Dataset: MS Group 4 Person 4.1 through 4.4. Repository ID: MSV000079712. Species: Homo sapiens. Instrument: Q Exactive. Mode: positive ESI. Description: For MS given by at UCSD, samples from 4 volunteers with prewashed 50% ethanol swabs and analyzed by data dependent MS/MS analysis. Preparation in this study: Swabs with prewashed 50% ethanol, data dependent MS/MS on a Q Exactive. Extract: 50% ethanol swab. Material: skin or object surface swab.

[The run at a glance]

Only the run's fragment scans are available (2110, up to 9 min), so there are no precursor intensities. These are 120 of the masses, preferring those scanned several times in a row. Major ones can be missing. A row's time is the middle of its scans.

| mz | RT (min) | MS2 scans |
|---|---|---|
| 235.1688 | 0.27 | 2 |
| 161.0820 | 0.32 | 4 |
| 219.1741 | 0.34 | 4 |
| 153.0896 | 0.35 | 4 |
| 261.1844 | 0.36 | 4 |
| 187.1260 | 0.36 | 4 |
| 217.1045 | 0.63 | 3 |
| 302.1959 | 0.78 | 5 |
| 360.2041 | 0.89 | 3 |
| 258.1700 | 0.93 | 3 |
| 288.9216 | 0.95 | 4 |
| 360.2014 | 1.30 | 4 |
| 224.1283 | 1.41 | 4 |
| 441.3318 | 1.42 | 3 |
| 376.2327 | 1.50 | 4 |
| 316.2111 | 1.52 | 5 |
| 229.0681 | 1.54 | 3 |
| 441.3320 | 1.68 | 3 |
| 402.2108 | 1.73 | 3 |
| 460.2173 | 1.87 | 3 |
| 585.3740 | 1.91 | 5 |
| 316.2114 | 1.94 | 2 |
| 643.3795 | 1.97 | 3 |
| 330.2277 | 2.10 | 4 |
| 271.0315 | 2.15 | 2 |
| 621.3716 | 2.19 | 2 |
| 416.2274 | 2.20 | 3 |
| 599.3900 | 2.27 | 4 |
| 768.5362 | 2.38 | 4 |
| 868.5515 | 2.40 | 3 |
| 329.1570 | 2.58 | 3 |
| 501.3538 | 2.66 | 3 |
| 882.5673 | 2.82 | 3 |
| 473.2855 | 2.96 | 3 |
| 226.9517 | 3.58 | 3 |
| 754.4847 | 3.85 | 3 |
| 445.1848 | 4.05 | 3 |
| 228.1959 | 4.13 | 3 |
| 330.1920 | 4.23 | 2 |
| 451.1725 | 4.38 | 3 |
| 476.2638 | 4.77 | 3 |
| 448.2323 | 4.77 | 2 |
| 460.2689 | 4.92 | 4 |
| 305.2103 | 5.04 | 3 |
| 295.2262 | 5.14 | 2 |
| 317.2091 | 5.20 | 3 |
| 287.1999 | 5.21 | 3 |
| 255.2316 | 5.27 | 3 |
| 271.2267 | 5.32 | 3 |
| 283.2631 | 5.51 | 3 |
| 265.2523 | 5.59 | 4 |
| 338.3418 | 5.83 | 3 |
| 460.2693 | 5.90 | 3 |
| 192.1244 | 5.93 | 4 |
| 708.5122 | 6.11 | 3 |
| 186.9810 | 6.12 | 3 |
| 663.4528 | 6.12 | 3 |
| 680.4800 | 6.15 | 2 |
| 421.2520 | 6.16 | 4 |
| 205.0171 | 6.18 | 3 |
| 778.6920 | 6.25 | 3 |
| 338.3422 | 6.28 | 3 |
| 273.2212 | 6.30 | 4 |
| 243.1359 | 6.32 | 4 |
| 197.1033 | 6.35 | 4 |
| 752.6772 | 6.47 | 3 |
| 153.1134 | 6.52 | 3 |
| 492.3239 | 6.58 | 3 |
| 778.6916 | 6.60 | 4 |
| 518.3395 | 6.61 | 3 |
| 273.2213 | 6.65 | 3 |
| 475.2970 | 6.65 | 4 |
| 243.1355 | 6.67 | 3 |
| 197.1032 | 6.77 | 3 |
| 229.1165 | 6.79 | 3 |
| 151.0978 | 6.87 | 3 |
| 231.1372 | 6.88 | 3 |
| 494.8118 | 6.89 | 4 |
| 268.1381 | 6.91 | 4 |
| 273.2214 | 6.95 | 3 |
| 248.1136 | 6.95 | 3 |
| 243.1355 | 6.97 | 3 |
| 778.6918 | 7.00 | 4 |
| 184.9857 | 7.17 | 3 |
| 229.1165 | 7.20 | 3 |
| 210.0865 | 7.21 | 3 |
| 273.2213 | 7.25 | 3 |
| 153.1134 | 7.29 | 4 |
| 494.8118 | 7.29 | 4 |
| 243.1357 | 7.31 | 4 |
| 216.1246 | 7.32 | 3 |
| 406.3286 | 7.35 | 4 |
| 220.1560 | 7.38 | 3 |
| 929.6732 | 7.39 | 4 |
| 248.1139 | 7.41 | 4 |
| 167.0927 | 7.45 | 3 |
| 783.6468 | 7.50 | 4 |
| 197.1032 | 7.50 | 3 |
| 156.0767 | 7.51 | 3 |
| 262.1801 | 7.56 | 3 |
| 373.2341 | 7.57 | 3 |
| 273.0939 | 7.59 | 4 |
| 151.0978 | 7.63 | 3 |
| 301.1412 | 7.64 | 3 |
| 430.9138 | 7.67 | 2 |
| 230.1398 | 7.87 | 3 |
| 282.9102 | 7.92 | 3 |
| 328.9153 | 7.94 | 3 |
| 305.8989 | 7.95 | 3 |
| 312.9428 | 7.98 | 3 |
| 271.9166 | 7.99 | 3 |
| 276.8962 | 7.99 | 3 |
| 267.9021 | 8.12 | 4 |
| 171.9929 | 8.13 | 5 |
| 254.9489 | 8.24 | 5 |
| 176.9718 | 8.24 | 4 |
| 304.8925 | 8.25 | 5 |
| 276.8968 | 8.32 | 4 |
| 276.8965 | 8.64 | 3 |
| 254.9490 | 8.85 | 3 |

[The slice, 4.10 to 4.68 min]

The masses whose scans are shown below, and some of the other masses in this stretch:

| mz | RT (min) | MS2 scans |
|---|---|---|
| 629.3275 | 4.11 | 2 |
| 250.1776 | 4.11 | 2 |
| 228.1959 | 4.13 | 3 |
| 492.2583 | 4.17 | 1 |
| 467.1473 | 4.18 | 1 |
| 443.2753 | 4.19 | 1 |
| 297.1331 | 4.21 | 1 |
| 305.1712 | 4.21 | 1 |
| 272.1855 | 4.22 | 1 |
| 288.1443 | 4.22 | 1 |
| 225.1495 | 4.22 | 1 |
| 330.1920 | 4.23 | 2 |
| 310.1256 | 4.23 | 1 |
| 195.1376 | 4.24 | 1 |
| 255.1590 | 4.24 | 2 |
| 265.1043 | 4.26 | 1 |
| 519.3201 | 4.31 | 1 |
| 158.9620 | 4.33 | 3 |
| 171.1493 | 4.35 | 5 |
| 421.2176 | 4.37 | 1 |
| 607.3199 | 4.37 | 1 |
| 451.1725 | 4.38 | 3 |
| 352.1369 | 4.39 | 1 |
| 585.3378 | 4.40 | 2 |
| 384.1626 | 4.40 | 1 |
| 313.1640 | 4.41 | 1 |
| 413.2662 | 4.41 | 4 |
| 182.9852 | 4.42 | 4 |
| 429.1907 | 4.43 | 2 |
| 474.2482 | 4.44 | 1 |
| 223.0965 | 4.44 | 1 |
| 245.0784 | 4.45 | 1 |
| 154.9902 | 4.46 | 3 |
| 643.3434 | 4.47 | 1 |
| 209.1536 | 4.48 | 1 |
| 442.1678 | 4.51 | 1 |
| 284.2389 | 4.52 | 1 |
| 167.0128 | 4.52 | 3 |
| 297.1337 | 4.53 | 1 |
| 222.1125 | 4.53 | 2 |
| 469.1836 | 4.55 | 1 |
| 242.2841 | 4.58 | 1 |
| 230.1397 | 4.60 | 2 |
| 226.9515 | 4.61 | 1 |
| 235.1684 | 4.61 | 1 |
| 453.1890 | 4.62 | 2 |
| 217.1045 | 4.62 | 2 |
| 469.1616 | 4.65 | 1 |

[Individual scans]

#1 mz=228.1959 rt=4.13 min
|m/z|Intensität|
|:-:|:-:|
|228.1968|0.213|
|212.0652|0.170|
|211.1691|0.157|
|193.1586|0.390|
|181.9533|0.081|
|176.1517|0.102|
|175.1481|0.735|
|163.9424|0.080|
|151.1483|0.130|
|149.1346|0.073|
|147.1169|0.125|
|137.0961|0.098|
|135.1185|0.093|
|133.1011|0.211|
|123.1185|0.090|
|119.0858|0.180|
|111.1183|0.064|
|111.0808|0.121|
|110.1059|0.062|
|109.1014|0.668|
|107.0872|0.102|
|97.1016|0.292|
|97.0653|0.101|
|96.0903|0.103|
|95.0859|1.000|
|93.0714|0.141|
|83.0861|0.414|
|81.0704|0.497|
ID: Composition C13H26NO2+; not identified further. (p = 1.00) Likely class: Fatty Acyls.

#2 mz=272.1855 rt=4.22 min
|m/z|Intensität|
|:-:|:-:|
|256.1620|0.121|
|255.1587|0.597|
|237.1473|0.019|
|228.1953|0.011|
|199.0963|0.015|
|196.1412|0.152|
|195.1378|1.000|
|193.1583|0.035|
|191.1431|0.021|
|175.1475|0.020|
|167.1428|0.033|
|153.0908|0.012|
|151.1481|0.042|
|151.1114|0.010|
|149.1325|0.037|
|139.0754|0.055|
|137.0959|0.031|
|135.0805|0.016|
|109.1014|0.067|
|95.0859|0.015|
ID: Composition C14H26NO4+; not identified further. (p = 1.00)

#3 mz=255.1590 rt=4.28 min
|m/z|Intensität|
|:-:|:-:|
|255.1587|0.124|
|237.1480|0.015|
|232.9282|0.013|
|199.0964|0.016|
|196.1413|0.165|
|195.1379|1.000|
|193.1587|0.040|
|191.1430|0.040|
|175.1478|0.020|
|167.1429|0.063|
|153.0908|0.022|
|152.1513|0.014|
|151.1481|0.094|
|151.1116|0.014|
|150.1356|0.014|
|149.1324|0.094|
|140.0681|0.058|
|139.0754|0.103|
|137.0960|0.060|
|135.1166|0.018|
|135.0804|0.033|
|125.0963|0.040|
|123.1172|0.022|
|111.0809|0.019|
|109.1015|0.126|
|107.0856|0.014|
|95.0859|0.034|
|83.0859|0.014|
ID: Composition C14H23O4+; not identified further. (p = 0.99)

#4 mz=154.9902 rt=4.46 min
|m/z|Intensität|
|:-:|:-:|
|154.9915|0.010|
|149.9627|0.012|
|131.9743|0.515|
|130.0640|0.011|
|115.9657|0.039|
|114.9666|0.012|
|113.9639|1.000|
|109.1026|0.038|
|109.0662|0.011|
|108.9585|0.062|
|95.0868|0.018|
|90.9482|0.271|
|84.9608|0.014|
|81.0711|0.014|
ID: Reads as inorganic or metal-containing ion. (p = 0.80)

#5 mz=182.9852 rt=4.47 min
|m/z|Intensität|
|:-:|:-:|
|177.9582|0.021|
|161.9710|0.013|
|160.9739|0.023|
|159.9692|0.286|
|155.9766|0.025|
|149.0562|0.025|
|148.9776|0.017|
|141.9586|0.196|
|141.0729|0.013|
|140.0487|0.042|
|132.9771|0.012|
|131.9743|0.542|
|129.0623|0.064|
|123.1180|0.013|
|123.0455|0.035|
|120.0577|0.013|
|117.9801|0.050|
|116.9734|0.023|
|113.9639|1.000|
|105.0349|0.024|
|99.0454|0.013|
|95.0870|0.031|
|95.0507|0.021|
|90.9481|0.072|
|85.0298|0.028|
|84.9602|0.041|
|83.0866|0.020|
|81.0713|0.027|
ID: Reads as inorganic or metal-containing ion. (p = 0.80)

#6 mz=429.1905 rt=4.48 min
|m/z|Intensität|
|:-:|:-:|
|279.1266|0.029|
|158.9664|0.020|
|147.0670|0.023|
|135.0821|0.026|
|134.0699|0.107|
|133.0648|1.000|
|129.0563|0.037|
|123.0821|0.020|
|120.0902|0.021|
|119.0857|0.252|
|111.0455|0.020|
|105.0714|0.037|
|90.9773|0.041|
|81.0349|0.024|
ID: Composition C24H29O7+; not identified further. A better scan would help confirm this. (p = 0.91)

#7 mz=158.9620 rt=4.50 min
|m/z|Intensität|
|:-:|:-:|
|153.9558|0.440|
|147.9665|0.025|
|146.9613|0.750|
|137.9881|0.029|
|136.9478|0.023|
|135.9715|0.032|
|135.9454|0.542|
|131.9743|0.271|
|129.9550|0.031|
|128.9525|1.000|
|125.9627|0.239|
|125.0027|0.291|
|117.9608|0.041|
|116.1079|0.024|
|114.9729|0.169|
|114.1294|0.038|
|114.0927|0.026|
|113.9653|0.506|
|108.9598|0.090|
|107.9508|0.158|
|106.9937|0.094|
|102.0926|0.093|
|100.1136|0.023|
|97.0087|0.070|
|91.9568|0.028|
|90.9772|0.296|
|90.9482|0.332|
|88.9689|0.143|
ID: Reads as salt cluster ion. (p = 0.80)

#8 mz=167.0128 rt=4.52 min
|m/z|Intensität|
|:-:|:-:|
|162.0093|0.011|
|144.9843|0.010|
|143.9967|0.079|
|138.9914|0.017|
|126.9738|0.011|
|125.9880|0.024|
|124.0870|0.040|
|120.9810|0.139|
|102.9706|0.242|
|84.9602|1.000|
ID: Reads as inorganic or metal-containing ion. (p = 0.80)

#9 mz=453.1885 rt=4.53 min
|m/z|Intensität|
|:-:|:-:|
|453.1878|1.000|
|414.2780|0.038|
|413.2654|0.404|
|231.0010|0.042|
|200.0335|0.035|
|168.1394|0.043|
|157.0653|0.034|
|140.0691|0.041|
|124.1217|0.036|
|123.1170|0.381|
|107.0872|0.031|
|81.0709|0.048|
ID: Fragments with one fitting formula: 168.1394 C10H18NO+, 123.1170 C9H15+. No formula scored well. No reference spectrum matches.

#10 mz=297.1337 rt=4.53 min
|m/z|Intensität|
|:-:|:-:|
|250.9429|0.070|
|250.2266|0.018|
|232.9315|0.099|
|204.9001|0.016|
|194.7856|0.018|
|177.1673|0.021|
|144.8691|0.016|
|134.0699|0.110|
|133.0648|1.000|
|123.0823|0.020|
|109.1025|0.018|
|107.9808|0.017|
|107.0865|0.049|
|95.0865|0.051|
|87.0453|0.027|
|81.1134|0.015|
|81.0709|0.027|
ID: Likely formula C15H20O6 ([M+H]+, ion C15H21O6+). (p = 0.84)

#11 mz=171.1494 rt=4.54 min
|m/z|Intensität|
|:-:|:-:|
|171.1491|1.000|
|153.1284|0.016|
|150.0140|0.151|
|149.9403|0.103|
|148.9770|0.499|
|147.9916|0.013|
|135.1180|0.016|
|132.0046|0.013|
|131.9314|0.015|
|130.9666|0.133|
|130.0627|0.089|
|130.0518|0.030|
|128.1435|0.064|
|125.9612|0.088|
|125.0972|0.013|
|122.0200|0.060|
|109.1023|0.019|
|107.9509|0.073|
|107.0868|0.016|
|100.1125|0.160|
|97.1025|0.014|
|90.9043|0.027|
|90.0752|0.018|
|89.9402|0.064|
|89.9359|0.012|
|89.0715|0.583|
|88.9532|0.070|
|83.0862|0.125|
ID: Precursor loses HNCO to 128.1435. Likely formula C9H18N2O ([M+H]+, ion C9H19N2O+).

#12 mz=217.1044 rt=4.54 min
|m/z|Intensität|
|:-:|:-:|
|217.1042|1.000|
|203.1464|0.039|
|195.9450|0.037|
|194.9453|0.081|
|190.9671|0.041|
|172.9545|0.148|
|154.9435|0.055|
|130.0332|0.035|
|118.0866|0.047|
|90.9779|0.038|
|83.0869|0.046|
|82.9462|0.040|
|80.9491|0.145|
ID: Reads as inorganic or metal-containing ion. (p = 0.80)

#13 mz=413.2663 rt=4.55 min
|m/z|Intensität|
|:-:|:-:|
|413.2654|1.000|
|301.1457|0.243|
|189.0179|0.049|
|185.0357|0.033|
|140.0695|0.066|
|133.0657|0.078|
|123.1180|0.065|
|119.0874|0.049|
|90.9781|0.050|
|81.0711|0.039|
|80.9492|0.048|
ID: Ion formula probably C24H38NaO4+.

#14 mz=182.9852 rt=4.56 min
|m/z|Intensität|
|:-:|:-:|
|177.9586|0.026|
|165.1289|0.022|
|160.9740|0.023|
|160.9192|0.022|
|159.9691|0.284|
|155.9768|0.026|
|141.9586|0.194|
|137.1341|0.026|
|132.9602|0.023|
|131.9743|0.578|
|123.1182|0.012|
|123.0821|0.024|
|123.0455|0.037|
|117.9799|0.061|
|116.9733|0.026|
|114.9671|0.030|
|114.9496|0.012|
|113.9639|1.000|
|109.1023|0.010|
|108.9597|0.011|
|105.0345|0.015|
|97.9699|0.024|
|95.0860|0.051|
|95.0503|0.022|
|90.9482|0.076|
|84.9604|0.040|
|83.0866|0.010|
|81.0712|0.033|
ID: Reads as inorganic or metal-containing ion. (p = 0.80)

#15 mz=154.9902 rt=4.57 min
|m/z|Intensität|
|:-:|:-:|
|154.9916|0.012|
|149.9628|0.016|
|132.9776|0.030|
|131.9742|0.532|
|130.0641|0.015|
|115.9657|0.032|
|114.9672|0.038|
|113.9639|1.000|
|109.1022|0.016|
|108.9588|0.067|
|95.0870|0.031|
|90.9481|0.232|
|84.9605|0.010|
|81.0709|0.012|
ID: Reads as inorganic or metal-containing ion. (p = 0.80)

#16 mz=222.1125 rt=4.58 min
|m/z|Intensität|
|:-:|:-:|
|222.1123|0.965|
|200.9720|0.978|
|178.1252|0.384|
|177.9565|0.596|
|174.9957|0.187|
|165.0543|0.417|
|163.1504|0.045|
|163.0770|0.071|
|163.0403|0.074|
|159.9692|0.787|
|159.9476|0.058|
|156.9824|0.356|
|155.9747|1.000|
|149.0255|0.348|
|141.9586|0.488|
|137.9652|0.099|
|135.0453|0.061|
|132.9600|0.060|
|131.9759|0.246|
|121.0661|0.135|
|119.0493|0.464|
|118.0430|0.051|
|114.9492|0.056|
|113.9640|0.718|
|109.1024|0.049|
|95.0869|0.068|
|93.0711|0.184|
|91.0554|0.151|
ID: Precursor loses C5H7NO3 to 93.0711. Ion formula probably C12H16NO3+. This spectrum alone may not be enough to confirm it. Some main peaks are unassigned, so the spectrum may be mixed.

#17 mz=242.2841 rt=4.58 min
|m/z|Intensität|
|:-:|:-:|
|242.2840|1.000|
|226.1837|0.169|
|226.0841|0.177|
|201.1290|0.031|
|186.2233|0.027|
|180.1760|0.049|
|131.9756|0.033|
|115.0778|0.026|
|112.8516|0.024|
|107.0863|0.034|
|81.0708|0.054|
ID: Ion formula probably C16H36N+.

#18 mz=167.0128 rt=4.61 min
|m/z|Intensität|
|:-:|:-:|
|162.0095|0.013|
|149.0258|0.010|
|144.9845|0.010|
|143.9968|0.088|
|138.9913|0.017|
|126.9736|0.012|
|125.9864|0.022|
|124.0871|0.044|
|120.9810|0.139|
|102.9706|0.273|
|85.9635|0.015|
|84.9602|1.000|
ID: Reads as inorganic or metal-containing ion. (p = 0.80)

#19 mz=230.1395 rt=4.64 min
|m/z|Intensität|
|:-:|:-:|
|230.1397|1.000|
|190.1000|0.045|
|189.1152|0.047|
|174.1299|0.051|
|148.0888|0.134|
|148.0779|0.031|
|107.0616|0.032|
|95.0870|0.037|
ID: Composition C12H16N5+; not identified further. A better scan would help confirm this.

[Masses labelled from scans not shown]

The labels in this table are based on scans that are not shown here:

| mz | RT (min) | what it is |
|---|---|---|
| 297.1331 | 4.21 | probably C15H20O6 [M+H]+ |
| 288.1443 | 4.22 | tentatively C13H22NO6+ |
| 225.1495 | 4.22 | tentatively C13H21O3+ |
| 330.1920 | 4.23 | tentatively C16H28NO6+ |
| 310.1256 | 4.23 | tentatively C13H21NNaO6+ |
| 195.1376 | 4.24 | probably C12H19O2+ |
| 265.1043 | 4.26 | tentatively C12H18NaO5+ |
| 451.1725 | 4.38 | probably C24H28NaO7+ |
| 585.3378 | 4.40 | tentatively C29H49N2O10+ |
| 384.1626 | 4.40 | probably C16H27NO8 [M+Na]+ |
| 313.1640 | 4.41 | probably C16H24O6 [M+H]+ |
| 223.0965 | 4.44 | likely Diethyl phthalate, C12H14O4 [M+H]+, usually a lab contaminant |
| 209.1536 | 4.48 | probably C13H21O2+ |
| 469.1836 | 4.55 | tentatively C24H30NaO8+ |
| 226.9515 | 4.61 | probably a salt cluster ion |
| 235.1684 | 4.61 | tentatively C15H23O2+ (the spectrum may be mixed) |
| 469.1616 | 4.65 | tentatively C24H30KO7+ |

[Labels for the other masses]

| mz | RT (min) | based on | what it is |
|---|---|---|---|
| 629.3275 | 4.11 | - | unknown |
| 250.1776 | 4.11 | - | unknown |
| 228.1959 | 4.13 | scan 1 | C13H26NO2+ |
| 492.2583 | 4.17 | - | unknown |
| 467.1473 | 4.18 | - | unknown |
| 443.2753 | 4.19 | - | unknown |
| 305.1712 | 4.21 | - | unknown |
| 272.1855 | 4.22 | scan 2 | C14H26NO4+ |
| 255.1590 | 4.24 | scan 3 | C14H23O4+ |
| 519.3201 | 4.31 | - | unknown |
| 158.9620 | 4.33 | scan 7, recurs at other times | probably a salt cluster ion (perhaps background, or a peak's tail) |
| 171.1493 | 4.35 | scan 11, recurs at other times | probably C9H18N2O [M+H]+ (perhaps background, or a peak's tail) |
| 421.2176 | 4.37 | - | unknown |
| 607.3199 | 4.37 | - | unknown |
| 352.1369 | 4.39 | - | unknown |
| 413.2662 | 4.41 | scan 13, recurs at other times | tentatively C24H38NaO4+ (perhaps background, or a peak's tail) |
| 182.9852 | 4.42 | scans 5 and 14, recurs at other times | probably an inorganic or metal-containing ion (perhaps background, or a peak's tail) |
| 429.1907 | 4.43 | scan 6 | probably C24H29O7+ |
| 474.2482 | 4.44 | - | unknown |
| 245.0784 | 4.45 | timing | probably [M+Na]+ of the molecule that gives 223.0965 (likely Diethyl phthalate), usually a lab contaminant |
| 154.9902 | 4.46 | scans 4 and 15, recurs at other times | probably an inorganic or metal-containing ion (perhaps background, or a peak's tail) |
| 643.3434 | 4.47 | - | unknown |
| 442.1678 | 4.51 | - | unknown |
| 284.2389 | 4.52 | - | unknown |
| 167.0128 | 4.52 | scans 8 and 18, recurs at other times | probably an inorganic or metal-containing ion (perhaps background, or a peak's tail) |
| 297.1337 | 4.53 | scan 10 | probably C15H20O6 [M+H]+ |
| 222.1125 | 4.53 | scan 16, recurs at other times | tentatively C12H16NO3+ (the spectrum may be mixed) (perhaps background, or a peak's tail) |
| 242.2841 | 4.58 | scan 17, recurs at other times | tentatively C16H36N+ (perhaps background, or a peak's tail) |
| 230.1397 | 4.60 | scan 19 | probably C12H16N5+ |
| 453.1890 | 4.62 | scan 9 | unknown |
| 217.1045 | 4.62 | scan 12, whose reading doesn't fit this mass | unknown |

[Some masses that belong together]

- At 4.44 min, 2 masses probably come from one molecule, likely Diethyl phthalate (C12H14O4), usually a lab contaminant: 223.0965 [M+H]+ and 245.0784 [M+Na]+.